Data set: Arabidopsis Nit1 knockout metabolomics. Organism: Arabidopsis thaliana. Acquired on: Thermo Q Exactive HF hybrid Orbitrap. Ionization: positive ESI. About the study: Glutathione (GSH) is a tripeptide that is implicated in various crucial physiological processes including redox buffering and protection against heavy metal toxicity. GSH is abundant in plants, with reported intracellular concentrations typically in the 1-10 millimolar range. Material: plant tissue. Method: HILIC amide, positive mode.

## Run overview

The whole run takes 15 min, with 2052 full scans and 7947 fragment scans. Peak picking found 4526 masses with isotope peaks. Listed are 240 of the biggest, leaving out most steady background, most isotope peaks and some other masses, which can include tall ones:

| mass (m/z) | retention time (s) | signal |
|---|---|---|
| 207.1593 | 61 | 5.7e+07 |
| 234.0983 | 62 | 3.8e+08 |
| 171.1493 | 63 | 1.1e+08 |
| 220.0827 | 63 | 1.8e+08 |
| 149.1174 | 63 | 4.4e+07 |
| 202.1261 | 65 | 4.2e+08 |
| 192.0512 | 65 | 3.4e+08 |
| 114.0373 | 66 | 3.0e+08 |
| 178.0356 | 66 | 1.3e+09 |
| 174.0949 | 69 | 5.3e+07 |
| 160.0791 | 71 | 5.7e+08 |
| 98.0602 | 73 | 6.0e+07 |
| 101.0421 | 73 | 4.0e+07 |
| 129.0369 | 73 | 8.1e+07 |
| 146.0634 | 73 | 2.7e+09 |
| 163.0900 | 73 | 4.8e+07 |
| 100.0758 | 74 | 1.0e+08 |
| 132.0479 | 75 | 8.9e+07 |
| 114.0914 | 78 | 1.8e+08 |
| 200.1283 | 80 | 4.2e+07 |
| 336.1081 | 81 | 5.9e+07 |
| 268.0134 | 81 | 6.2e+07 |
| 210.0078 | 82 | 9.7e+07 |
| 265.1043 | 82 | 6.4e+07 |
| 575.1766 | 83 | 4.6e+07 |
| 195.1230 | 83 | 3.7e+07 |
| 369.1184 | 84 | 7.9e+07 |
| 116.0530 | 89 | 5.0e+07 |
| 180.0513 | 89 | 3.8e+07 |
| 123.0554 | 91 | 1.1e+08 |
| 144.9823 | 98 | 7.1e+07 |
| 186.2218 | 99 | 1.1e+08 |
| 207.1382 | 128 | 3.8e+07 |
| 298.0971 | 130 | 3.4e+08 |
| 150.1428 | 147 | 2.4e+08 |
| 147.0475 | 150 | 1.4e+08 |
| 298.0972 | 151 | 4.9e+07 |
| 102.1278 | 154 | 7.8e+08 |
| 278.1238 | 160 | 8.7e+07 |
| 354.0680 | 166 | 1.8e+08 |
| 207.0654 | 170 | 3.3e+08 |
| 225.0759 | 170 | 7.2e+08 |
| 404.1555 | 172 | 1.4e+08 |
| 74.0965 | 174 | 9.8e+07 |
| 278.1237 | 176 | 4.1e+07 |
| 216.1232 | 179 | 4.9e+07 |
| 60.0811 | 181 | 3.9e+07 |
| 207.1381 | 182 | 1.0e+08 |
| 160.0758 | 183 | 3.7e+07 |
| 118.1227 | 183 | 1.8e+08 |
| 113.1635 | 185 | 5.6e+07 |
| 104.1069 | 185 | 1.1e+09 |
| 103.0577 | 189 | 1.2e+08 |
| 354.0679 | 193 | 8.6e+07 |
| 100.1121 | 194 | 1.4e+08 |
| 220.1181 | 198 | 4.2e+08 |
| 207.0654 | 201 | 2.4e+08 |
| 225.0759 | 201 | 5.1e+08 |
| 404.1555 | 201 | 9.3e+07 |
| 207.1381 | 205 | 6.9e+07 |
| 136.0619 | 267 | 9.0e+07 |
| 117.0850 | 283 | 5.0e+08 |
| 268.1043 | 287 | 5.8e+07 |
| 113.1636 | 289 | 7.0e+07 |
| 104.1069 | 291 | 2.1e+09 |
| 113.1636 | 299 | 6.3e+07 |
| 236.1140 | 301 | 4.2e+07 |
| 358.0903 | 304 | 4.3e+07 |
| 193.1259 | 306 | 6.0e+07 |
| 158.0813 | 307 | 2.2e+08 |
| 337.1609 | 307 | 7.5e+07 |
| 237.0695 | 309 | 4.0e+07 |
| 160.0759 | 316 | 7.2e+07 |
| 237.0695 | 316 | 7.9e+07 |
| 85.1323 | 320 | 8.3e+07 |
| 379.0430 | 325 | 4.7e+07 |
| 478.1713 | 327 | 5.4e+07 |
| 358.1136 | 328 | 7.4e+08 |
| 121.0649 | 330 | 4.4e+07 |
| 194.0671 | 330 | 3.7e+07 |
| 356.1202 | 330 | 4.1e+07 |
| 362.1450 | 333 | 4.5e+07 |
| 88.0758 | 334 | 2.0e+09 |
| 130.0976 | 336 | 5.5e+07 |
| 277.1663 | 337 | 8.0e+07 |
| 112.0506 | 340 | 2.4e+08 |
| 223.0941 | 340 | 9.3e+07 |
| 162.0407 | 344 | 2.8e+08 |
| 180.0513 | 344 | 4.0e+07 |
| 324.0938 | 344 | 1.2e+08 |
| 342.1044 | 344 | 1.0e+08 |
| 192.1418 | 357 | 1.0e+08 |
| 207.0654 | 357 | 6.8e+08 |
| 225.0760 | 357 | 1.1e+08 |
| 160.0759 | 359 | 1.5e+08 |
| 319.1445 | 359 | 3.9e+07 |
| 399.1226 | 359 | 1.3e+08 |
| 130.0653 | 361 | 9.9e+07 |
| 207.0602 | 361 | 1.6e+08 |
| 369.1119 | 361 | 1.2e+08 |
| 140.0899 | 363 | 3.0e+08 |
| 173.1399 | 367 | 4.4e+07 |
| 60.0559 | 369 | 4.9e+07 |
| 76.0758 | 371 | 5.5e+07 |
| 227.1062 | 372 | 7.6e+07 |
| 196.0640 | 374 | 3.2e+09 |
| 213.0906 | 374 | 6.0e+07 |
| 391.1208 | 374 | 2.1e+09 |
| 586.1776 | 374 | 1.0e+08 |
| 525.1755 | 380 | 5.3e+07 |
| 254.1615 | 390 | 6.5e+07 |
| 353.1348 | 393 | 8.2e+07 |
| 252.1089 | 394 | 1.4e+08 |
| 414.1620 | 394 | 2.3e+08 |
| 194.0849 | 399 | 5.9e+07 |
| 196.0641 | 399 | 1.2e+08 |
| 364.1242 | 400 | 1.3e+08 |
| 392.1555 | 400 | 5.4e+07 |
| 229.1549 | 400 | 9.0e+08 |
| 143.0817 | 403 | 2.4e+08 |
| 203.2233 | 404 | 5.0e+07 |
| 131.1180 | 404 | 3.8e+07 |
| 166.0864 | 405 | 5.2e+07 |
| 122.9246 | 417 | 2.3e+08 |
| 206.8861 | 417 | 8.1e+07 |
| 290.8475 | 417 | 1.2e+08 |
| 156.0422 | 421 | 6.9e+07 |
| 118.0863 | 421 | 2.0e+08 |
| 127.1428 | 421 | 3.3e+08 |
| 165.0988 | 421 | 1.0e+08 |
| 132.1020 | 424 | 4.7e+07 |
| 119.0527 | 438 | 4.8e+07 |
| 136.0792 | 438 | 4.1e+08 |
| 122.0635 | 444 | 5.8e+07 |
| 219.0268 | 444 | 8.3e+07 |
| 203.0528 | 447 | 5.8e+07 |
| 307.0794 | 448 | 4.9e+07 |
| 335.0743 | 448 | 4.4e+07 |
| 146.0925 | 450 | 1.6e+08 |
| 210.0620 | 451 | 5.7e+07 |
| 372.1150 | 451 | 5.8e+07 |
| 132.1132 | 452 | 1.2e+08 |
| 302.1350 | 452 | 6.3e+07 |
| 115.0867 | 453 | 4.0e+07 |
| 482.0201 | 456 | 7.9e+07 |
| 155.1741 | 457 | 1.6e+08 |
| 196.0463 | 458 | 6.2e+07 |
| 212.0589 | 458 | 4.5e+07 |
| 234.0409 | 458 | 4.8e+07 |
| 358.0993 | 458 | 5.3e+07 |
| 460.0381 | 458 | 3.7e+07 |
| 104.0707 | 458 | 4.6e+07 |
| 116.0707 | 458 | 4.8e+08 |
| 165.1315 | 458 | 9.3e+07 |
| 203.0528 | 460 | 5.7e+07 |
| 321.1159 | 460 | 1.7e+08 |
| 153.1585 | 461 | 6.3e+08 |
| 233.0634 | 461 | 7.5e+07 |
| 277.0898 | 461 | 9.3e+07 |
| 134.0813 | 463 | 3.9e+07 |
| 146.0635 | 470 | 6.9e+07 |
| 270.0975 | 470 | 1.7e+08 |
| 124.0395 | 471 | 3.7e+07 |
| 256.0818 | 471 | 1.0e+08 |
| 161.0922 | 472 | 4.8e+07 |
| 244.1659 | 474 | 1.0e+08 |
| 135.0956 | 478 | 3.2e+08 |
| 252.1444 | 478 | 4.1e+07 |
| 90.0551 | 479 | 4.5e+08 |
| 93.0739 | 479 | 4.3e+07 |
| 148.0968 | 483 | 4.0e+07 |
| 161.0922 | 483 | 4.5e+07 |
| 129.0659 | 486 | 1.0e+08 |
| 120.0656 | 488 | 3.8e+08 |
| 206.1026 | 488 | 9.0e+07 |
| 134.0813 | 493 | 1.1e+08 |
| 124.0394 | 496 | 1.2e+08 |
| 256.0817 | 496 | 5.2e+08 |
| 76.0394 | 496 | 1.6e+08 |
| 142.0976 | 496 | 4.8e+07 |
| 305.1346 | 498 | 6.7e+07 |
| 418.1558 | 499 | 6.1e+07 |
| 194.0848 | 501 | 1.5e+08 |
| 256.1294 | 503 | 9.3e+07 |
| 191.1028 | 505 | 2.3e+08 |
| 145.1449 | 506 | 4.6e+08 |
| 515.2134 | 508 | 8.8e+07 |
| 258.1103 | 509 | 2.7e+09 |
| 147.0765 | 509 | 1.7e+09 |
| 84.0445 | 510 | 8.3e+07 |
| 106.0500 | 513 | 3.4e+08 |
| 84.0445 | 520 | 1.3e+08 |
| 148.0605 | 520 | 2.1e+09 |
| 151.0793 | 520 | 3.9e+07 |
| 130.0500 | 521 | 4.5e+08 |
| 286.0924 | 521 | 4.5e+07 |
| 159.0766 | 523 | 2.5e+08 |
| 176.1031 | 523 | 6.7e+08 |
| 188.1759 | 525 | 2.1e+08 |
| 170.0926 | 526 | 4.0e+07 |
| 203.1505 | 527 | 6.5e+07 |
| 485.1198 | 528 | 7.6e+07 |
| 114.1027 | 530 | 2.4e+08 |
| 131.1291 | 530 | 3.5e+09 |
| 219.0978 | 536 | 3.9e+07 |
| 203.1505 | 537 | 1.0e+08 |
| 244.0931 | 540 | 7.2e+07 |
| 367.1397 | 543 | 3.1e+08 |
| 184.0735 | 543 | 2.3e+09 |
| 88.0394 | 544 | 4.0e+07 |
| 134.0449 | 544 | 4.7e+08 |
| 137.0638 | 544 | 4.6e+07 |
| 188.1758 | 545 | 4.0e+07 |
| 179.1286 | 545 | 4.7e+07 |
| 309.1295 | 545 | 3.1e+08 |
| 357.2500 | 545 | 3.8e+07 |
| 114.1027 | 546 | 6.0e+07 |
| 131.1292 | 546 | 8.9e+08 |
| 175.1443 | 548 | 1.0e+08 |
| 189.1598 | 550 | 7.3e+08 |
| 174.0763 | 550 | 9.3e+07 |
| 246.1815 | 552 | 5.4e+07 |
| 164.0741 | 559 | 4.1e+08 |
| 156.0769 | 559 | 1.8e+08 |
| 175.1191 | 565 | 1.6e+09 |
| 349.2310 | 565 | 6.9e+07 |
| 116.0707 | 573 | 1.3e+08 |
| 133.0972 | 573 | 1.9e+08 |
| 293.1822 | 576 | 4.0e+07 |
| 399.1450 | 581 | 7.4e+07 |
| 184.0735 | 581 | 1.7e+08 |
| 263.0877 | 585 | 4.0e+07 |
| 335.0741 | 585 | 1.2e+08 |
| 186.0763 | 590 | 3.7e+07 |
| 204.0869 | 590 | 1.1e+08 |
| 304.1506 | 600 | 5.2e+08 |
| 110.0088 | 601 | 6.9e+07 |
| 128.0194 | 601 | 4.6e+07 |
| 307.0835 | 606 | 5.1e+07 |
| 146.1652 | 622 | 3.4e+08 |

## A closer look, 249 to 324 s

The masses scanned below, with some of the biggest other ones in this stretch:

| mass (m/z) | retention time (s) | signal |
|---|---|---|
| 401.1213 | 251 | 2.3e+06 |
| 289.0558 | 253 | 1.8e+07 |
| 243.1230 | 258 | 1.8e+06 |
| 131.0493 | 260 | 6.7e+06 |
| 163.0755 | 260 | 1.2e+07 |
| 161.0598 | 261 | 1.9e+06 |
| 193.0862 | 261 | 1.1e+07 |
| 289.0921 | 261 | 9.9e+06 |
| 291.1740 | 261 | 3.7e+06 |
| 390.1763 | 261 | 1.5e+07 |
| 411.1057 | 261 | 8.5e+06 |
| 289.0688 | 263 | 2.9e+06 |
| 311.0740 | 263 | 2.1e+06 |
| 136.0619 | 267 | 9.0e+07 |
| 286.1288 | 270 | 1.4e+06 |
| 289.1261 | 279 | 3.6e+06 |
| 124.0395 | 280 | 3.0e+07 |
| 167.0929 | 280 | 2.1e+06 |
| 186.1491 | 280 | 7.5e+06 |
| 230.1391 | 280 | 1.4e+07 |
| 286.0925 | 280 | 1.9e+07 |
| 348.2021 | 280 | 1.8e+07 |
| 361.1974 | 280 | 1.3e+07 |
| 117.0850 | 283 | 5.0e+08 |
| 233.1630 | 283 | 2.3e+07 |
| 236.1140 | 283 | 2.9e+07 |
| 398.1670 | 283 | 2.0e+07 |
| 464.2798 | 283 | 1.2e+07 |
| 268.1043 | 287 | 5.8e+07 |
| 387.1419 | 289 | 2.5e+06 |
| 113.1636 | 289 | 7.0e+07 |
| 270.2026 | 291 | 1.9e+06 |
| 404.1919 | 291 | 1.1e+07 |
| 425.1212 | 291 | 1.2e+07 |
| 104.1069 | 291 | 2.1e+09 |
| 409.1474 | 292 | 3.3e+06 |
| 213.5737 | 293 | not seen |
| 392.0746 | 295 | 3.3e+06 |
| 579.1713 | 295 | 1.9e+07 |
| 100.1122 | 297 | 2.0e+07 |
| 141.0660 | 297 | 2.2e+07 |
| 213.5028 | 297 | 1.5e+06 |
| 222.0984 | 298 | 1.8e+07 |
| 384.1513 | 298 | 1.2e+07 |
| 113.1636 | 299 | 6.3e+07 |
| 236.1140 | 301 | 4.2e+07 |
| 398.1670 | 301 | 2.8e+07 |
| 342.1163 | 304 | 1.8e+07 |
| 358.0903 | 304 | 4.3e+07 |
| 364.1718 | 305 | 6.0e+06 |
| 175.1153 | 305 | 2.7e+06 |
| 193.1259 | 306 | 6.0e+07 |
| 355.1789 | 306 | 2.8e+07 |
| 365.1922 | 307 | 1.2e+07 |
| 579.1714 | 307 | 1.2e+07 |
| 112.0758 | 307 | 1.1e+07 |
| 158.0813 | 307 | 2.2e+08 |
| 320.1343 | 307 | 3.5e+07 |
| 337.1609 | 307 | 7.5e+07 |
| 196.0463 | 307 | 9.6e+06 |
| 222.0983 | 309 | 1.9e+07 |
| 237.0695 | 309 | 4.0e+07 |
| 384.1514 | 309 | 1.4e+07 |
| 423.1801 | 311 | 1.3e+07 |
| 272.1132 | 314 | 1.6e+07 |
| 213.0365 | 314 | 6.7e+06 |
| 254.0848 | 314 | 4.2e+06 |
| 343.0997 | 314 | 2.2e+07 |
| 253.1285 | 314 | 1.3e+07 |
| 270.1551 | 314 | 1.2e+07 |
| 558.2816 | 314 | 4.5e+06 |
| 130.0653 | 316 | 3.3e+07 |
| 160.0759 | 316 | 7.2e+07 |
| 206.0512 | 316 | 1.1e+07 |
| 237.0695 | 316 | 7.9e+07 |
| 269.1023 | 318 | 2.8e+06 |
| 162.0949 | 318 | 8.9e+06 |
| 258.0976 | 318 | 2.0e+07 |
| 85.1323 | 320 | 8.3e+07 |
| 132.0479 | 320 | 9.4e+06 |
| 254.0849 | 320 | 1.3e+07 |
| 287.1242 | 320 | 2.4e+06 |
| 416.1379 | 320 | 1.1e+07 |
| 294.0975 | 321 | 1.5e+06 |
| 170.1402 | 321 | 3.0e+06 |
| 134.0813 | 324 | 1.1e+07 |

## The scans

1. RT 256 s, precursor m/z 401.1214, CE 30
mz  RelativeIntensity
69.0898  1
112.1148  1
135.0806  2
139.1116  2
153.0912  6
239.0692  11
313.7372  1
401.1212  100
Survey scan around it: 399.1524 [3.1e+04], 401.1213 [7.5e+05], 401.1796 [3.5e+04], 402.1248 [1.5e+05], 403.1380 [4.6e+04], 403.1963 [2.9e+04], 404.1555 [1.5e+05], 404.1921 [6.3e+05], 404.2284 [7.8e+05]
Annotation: Likely formula C16H26O9 ([M+K]+, ion C16H26KO9+). This ion alone may not settle the call.
Peak assignments:
- 401.1212 = precursor
- 239.0692 = C10H16KO4+
- 153.0912 = C9H13O2+
- 139.1116 = C9H15O+
- 135.0806 = C9H11O+

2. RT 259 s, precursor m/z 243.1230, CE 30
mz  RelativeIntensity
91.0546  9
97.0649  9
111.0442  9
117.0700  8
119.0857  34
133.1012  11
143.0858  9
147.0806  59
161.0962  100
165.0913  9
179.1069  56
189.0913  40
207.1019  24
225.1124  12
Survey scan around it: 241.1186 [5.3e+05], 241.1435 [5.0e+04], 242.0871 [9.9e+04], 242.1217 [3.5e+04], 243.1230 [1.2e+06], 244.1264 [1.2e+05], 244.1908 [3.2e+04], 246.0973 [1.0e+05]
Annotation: Likely formula C12H18O5 ([M+H]+, ion C12H19O5+).
Peak assignments:
- 225.1124 = C12H17O4+ loss of H2O
- 207.1019 = C12H15O3+ loss of 2 H2O
- 189.0913 = C12H13O2+ loss of 3 H2O
- 179.1069 = C11H15O2+ loss of CH2O2 + H2O
- 165.0913 = C10H13O2+ loss of C2H6O3
- 161.0962 = C11H13O+
- 147.0806 = C10H11O+
- 143.0858 = C11H11+
- 133.1012 = C10H13+
- 119.0857 = C9H11+
- 117.0700 = C9H9+
- 111.0442 = C6H7O2+
- 97.0649 = C6H9O+
- 91.0546 = C7H7+

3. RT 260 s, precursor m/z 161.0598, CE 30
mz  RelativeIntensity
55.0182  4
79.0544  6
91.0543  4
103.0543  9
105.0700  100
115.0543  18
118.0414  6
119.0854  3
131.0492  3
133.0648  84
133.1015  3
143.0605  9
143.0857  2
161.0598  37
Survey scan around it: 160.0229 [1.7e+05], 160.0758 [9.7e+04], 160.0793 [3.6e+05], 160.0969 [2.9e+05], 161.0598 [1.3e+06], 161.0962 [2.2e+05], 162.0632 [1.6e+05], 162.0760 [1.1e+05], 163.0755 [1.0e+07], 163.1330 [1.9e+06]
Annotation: The ion is C10H9O2+.
Peak assignments:
- 161.0598 = precursor
- 133.0648 = C9H9O+ loss of CO
- 115.0543 = C9H7+ loss of CH2O2
- 105.0700 = C8H9+ loss of C2O2
- 103.0543 = C8H7+ loss of C2H2O2
- 91.0543 = C7H7+ loss of C3H2O2
- 79.0544 = C6H7+ loss of C4H2O2
- 55.0182 = C3H3O+

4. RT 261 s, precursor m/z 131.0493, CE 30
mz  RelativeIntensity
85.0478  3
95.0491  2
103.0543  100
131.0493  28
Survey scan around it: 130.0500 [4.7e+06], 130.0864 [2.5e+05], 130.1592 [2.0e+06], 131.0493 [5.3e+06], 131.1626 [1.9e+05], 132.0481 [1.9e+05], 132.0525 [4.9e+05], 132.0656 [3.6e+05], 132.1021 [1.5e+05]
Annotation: The ion is C9H7O+.
Peak assignments:
- 131.0493 = precursor
- 103.0543 = C8H7+ loss of CO

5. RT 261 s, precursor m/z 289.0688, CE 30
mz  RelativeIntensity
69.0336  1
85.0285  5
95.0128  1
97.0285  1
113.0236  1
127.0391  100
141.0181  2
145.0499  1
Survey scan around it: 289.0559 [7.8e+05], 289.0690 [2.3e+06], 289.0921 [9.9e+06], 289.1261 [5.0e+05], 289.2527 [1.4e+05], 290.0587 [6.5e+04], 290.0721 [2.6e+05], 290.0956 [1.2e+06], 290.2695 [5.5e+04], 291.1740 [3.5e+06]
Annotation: Likely formula C10H18O7 ([M+K]+, ion C10H18KO7+). This ion alone may not settle the call.
Peak assignments:
- 127.0391 = C6H7O3+
- 85.0285 = C4H5O2+

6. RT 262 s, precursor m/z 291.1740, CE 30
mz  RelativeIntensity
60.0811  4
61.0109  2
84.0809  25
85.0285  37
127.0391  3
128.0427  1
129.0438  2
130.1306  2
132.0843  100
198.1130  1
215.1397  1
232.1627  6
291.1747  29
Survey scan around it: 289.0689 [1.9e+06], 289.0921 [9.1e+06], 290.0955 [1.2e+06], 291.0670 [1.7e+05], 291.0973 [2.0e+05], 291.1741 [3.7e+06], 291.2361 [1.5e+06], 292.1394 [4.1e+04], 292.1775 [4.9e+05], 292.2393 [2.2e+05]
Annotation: Likely formula C13H26N2O3S ([M+H]+, ion C13H27N2O3S+).
Peak assignments:
- 291.1747 = precursor
- 132.0843 = C6H14NS+
- 85.0285 = C4H5O2+
- 84.0809 = C5H10N+

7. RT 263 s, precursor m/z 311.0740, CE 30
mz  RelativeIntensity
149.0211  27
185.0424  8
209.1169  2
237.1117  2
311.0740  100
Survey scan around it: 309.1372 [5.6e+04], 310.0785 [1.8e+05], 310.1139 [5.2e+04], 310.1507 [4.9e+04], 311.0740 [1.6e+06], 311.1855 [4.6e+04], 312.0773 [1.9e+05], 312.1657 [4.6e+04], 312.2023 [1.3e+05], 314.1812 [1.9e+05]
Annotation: Likely formula C12H16O8 ([M+Na]+, ion C12H16NaO8+).
Peak assignments:
- 311.0740 = precursor
- 185.0424 = C6H10NaO5+
- 149.0211 = C6H6NaO3+
Candidates for C12H16O8 [M+Na]+, with the chance of each:
- 19% Cc1occc(=O)c1OC1OC(CO)C(O)C(O)C1O
- 5% Glucosylisomaltol, CC(=O)c1occc1OC1OC(CO)C(O)C(O)C1O
- 76% none of these

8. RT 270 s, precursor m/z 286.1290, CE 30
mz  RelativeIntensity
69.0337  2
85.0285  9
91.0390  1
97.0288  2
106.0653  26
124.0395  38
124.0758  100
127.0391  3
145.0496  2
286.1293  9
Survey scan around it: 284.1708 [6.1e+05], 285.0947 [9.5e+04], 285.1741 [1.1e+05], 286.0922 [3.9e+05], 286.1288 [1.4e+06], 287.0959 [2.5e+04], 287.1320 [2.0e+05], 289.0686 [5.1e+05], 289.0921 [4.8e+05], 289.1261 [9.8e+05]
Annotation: Likely formula C13H19NO6 ([M+H]+, ion C13H20NO6+).
Peak assignments:
- 286.1293 = precursor
- 124.0758 = C7H10NO+
- 124.0395 = C6H6NO2+
- 106.0653 = C7H8N+
- 85.0285 = C4H5O2+
Candidates for C13H19NO6 [M+H]+, with the chance of each:
- 19% OCC1OC(OCCc2ccccn2)C(O)C(O)C1O (in silico)
- 81% none of these

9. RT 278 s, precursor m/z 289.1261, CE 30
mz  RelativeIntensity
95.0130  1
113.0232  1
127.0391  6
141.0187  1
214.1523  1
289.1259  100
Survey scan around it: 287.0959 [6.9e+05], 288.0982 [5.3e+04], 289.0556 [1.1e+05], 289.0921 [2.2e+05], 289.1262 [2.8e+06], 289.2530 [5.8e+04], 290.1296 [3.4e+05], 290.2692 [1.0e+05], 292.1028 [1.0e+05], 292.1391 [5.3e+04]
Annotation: Likely formula C11H22O7 ([M+Na]+, ion C11H22NaO7+). This ion alone may not settle the call.
Peak assignments:
- 289.1259 = precursor
- 141.0187 = C6H5O4+
- 127.0391 = C6H7O3+
- 113.0232 = C5H5O3+
- 95.0130 = C5H3O2+

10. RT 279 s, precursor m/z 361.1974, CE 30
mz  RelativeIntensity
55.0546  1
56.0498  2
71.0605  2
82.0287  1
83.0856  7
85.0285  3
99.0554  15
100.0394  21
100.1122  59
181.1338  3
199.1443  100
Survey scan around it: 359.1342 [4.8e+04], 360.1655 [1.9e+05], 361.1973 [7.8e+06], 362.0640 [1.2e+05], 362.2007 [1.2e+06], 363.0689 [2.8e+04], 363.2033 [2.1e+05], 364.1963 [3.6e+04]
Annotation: Likely formula C16H28N2O7 ([M+H]+, ion C16H29N2O7+).
Peak assignments:
- 199.1443 = C10H19N2O2+
- 100.1122 = C6H14N+
- 100.0394 = C4H6NO2+
- 99.0554 = C4H7N2O+
- 83.0856 = C6H11+

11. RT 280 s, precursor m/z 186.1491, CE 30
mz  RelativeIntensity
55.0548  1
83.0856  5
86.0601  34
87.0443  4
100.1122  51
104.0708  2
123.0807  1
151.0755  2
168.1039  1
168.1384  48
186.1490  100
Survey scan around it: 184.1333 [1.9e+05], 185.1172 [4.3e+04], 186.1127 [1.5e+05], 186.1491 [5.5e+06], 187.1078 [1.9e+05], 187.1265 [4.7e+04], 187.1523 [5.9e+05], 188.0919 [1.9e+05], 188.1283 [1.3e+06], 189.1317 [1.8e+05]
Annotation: The ion is C10H20NO2+.
Peak assignments:
- 186.1490 = precursor
- 168.1384 = C10H18NO+ loss of H2O
- 104.0708 = C4H10NO2+ loss of C6H10
- 100.1122 = C6H14N+ loss of C4H6O2
- 87.0443 = C4H7O2+ loss of C6H13N
- 86.0601 = C4H8NO+
- 83.0856 = C6H11+

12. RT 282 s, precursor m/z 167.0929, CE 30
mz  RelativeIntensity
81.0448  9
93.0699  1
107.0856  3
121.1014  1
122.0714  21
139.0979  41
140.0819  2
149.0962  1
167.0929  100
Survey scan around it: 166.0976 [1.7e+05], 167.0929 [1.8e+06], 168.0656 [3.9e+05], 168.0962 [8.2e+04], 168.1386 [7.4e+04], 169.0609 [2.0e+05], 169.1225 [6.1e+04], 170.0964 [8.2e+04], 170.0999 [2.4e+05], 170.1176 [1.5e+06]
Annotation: The ion is C7H11N4O+.
Peak assignments:
- 167.0929 = precursor
- 140.0819 = C6H10N3O+ loss of HCN
- 139.0979 = C6H11N4+ loss of CO
- 122.0714 = C6H8N3+ loss of CH3NO
- 81.0448 = C4H5N2+ loss of C3H6N2O

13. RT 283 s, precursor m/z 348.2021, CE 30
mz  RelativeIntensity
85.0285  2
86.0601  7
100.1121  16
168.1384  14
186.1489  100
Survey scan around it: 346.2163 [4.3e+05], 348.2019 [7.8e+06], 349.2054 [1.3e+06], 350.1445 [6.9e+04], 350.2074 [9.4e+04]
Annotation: The ion is C16H30NO7+.
Peak assignments:
- 186.1489 = C10H20NO2+
- 168.1384 = C10H18NO+
- 100.1121 = C6H14N+
- 86.0601 = C4H8NO+

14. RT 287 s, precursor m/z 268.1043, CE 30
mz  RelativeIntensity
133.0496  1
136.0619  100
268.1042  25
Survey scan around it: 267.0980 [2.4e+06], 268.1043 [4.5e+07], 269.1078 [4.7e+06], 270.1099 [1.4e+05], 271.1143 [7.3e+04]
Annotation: [M+H]+ of C10H13N5O4: Adenosine, Nc1ncnc2c1ncn2C1OC(CO)C(O)C1O.
Peak assignments:
- 268.1042 = precursor
- 136.0619 = C5H6N5+ protonated adenine
Candidates for C10H13N5O4 [M+H]+, with the chance of each:
- 90% Adenosine, Nc1ncnc2c1ncn2C1OC(CO)C(O)C1O
- 10% none of these

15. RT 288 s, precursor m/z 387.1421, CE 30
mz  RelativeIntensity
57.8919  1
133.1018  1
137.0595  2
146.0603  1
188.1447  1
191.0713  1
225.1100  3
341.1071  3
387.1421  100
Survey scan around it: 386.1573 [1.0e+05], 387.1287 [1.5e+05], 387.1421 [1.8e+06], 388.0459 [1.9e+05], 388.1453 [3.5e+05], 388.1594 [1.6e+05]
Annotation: The ion is C16H28KO8+. This ion alone may not settle the call.

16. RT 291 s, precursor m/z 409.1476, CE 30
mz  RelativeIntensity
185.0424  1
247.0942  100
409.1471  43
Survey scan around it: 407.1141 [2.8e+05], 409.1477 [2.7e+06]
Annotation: Likely formula C18H26O9 ([M+Na]+, ion C18H26NaO9+).
Peak assignments:
- 409.1471 = precursor
- 247.0942 = C12H16NaO4+

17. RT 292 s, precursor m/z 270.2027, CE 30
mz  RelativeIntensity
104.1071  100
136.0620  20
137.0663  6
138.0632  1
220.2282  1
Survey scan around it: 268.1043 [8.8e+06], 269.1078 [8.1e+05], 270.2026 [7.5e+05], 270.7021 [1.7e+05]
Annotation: Low-mass fragments fit 104.1071 C5H14NO+.

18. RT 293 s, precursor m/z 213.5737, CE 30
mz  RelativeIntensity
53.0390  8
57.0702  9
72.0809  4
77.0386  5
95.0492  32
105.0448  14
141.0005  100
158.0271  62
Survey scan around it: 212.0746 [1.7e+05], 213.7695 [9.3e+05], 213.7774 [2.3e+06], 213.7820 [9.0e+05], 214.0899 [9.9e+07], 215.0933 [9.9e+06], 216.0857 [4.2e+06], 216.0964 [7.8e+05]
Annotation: No confident match or formula.

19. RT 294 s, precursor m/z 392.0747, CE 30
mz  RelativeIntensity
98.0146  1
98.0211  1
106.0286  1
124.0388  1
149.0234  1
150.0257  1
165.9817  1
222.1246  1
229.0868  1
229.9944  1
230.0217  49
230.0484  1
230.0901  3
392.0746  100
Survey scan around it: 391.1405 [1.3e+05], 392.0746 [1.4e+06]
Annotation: Likely formula C16H19NO8 ([M+K]+, ion C16H19KNO8+). This ion alone may not settle the call.
Peak assignments:
- 392.0746 = precursor
- 230.0217 = C10H9KNO3+

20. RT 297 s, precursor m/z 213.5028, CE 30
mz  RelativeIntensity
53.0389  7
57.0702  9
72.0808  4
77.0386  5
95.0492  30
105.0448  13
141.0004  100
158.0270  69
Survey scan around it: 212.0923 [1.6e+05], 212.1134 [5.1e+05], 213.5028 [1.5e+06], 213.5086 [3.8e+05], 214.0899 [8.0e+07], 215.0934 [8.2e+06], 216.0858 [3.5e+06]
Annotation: Unassigned.

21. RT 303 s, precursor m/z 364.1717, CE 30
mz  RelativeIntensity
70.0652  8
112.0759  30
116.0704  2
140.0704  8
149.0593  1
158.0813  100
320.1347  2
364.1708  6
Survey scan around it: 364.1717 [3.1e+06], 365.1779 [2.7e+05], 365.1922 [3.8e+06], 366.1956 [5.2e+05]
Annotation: C14H26N3O8+ fits the precursor's mass; [M+H]+ of C14H25N3O8. Structure not assigned.
Peak assignments:
- 364.1708 = precursor
- 158.0813 = C7H12NO3+
- 140.0704 = C7H10NO2+
- 112.0759 = C6H10NO+
- 70.0652 = C4H8N+

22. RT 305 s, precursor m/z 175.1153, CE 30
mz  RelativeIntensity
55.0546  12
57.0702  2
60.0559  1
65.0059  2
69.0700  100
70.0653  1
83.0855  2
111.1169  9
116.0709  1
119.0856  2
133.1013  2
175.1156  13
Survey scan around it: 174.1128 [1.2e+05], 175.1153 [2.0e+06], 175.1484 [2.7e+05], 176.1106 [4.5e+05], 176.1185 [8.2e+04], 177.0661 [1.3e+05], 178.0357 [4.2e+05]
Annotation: The ion is C9H19OS+.
Peak assignments:
- 175.1156 = precursor
- 111.1169 = C8H15+ loss of CH4OS
- 69.0700 = C5H9+
- 55.0546 = C4H7+

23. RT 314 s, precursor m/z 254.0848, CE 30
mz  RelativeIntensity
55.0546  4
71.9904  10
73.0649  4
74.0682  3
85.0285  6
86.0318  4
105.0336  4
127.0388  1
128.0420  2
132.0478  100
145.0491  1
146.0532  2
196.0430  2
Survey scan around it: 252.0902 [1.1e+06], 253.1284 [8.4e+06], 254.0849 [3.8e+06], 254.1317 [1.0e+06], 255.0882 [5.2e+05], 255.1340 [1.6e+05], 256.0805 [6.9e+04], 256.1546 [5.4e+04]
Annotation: The ion is C12H16NO3S+.
Peak assignments:
- 132.0478 = C5H10NOS+
- 105.0336 = C7H5O+
- 85.0285 = C4H5O2+
- 73.0649 = C4H9O+
- 71.9904 = C2H2NS+

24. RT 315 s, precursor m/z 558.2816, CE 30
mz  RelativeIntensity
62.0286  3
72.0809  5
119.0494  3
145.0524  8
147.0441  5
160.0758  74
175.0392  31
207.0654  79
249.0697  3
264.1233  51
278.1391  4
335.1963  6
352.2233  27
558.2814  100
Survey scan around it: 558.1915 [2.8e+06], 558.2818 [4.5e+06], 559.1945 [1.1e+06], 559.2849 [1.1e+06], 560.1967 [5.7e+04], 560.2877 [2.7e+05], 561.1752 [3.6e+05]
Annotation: Likely formula C29H39N3O8 ([M+H]+, ion C29H40N3O8+).
Peak assignments:
- 558.2814 = precursor
- 352.2233 = C18H30N3O4+
- 335.1963 = C18H27N2O4+
- 278.1391 = C15H20NO4+
- 264.1233 = C14H18NO4+
- 207.0654 = C11H11O4+
- 175.0392 = C10H7O3+
- 160.0758 = C10H10NO+
- 147.0441 = C9H7O2+
- 145.0524 = C9H7NO+•
- 72.0809 = C4H10N+
Candidates for C29H39N3O8 [M+H]+, with the chance of each:
- 54% N(1),N(8)-bis(sinapoyl)-spermidine, COc1cc(C=CC(=O)NCCCCNCCCNC(=O)C=Cc2cc(OC)c(O)c(OC)c2)cc(OC)c1O
- 11% COc1cc(C=CC(=O)NCCCCN(CCCN)C(=O)C=Cc2cc(OC)c(O)c(OC)c2)cc(OC)c1O
- 9% COc1cc(C=CC(=O)NCCCN(CCCCN)C(=O)C=Cc2cc(OC)c(O)c(OC)c2)cc(OC)c1O
- 26% none of these

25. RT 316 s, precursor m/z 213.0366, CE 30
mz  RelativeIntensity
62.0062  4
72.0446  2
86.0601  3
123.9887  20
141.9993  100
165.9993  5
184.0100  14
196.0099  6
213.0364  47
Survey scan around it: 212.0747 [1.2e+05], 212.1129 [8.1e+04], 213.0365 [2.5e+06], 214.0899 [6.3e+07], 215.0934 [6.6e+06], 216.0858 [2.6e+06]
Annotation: The ion is C5H13N2O3S2+.
Peak assignments:
- 213.0364 = precursor
- 196.0099 = C5H10NO3S2+ loss of NH3
- 184.0100 = C4H10NO3S2+ loss of CH3N
- 165.9993 = C4H8NO2S2+ loss of CH5NO
- 141.9993 = C2H8NO2S2+ loss of C3H5NO
- 123.9887 = C2H6NOS2+ loss of C3H7NO2

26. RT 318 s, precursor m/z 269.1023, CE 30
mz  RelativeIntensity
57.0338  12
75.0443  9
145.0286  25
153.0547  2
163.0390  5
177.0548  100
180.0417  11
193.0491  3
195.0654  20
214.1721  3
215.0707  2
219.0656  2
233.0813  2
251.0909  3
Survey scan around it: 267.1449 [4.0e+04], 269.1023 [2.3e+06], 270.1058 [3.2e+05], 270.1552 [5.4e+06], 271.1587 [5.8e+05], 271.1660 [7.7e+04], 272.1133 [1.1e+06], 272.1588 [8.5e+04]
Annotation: The ion is C13H17O6+.
Peak assignments:
- 195.0654 = C10H11O4+ loss of C3H6O2
- 180.0417 = C9H8O4+•
- 177.0548 = C10H9O3+ loss of C3H8O3
- 163.0390 = C9H7O3+
- 145.0286 = C9H5O2+
- 75.0443 = C3H7O2+
- 57.0338 = C3H5O+

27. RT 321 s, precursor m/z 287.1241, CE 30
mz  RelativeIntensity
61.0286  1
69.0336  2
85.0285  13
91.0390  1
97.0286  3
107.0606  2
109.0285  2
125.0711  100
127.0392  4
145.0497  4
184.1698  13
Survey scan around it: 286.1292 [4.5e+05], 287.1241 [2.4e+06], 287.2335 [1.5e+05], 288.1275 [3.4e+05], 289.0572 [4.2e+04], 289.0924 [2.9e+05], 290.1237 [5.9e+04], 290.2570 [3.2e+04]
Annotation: Likely formula C12H18N2O6 ([M+H]+, ion C12H19N2O6+).
Peak assignments:
- 145.0497 = C6H9O4+
- 127.0392 = C6H7O3+
- 125.0711 = C6H9N2O+
- 85.0285 = C4H5O2+

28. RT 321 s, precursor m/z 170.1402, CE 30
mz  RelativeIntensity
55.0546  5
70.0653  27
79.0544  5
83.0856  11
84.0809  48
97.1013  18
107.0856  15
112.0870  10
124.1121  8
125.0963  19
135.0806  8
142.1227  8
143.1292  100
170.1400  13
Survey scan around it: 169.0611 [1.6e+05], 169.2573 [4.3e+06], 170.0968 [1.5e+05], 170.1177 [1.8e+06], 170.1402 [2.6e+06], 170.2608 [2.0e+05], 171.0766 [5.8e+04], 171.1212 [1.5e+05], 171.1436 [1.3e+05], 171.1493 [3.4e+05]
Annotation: Likely formula C7H15N5 ([M+H]+, ion C7H16N5+).
Peak assignments:
- 170.1400 = precursor
- 143.1292 = C6H15N4+ loss of HCN
- 112.0870 = C5H10N3+ loss of C2H6N2
- 84.0809 = C5H10N+ loss of C2H6N4
- 70.0653 = C4H8N+
- 55.0546 = C4H7+

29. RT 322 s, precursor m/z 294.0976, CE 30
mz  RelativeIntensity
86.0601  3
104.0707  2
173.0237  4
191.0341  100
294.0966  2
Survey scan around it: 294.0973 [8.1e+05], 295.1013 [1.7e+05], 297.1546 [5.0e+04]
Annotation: The ion is C14H16NO6+.
Peak assignments:
- 294.0966 = precursor
- 191.0341 = C10H7O4+

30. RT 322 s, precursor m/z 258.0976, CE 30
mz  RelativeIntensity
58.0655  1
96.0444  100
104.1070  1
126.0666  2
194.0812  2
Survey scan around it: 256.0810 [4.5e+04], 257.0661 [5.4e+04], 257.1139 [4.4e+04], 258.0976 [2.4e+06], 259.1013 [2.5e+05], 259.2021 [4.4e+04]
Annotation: The ion is C11H16NO6+.
Peak assignments:
- 96.0444 = C5H6NO+

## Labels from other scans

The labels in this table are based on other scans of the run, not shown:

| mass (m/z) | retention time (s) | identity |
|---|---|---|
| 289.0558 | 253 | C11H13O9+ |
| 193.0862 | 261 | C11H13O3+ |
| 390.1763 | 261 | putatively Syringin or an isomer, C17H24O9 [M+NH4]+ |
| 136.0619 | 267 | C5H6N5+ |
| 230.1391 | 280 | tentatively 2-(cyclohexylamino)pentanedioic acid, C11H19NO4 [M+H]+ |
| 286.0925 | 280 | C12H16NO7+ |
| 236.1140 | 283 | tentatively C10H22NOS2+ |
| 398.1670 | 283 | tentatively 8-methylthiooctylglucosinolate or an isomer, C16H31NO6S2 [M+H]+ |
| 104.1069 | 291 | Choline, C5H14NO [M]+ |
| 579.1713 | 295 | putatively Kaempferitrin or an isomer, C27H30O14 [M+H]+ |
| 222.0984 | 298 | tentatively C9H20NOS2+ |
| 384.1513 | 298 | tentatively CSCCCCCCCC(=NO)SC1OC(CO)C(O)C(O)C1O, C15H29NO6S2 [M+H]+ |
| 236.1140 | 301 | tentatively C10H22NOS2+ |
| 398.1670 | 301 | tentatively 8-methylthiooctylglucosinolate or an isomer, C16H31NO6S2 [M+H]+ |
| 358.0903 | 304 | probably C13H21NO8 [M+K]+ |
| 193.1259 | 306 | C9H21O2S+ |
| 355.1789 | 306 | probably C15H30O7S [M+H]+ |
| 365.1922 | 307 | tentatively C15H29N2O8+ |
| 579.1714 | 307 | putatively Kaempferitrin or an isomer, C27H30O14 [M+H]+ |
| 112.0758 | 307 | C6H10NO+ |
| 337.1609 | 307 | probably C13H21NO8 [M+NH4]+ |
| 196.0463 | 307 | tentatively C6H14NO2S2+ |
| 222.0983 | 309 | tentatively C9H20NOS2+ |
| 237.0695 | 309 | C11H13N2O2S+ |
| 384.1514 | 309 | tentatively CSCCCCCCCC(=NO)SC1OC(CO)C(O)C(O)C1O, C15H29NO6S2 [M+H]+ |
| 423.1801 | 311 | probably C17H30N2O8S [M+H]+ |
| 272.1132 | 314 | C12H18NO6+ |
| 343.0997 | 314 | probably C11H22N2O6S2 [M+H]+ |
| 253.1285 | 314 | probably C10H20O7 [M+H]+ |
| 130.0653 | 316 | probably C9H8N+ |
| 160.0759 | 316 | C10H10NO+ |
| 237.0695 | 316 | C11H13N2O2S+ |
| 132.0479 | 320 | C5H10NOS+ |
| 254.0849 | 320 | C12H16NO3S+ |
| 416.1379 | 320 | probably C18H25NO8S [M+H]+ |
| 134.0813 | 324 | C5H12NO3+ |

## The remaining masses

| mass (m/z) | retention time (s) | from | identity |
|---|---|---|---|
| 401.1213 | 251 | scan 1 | probably C16H26O9 [M+K]+ |
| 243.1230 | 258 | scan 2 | probably C12H18O5 [M+H]+ |
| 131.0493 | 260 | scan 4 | C9H7O+ |
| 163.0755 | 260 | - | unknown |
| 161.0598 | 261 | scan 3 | C10H9O2+ |
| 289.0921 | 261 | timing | probably [M+H]+ of the molecule that gives 311.0740 (C12H16O8) |
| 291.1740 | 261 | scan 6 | probably C13H26N2O3S [M+H]+ |
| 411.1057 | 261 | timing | probably [M+K]+ of the molecule that gives 390.1763 (putatively Syringin or an isomer) |
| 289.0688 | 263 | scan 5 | probably C10H18O7 [M+K]+ |
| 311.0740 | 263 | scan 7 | probably C12H16O8 [M+Na]+ |
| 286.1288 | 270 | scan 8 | probably C13H19NO6 [M+H]+ |
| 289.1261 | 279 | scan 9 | probably C11H22O7 [M+Na]+ |
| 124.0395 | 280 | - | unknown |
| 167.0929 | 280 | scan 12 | C7H11N4O+ |
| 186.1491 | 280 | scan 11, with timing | C10H20NO2+, probably an in-source fragment of the molecule that gives 348.2021 (C16H30NO7+) |
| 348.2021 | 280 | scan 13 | C16H30NO7+ |
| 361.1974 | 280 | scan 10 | probably C16H28N2O7 [M+H]+ |
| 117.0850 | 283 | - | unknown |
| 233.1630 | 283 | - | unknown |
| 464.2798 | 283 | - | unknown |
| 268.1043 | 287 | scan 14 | Adenosine, C10H13N5O4 [M+H]+ |
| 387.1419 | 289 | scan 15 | probably C16H28KO8+ |
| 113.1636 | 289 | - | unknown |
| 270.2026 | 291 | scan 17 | unknown |
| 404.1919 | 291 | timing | probably [M+NH4]+ of the molecule that gives 409.1474 (C18H26O9) |
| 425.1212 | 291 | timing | probably [M+K]+ of the molecule that gives 409.1474 (C18H26O9) |
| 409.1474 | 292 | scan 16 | probably C18H26O9 [M+Na]+ |
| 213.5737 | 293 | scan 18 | unknown |
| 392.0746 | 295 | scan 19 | probably C16H19NO8 [M+K]+ |
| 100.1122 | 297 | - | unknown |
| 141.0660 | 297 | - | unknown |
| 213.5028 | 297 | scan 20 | unknown |
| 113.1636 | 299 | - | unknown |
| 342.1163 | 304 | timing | probably [M+Na]+ of the molecule that gives 358.0903 (C13H21NO8) |
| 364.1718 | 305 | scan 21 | probably C14H25N3O8 [M+H]+ |
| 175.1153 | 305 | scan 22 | C9H19OS+ |
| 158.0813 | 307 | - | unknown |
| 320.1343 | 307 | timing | probably [M+H]+ of the molecule that gives 337.1609 (C13H21NO8) |
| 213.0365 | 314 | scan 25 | C5H13N2O3S2+ |
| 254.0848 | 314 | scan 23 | C12H16NO3S+ |
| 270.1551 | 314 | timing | probably [M+NH4]+ of the molecule that gives 253.1285 (C10H20O7) |
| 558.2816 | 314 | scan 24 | probably C29H39N3O8 [M+H]+ |
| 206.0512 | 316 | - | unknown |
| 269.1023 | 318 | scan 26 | C13H17O6+ |
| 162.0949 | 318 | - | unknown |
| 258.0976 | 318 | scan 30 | C11H16NO6+ |
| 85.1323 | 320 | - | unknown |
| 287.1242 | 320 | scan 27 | probably C12H18N2O6 [M+H]+ |
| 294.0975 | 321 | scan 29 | C14H16NO6+ |
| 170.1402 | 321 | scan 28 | probably C7H15N5 [M+H]+ |

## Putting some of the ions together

- At 261 s, 2 masses probably come from one molecule, putatively Syringin or an isomer (C17H24O9): 390.1763 [M+NH4]+ and 411.1057 [M+K]+.
- At 263 s, 2 masses probably come from one molecule, C12H16O8: 311.0740 [M+Na]+ and 289.0921 [M+H]+.
- At 292 s, 3 masses probably come from one molecule, C18H26O9: 409.1474 [M+Na]+, 404.1919 [M+NH4]+ and 425.1212 [M+K]+.
- At 304 s, 2 masses probably come from one molecule, C13H21NO8: 358.0903 [M+K]+ and 342.1163 [M+Na]+.
- At 307 s, 2 masses probably come from one molecule, C13H21NO8: 337.1609 [M+NH4]+ and 320.1343 [M+H]+.
- At 314 s, 2 masses probably come from one molecule, C10H20O7: 253.1285 [M+H]+ and 270.1551 [M+NH4]+.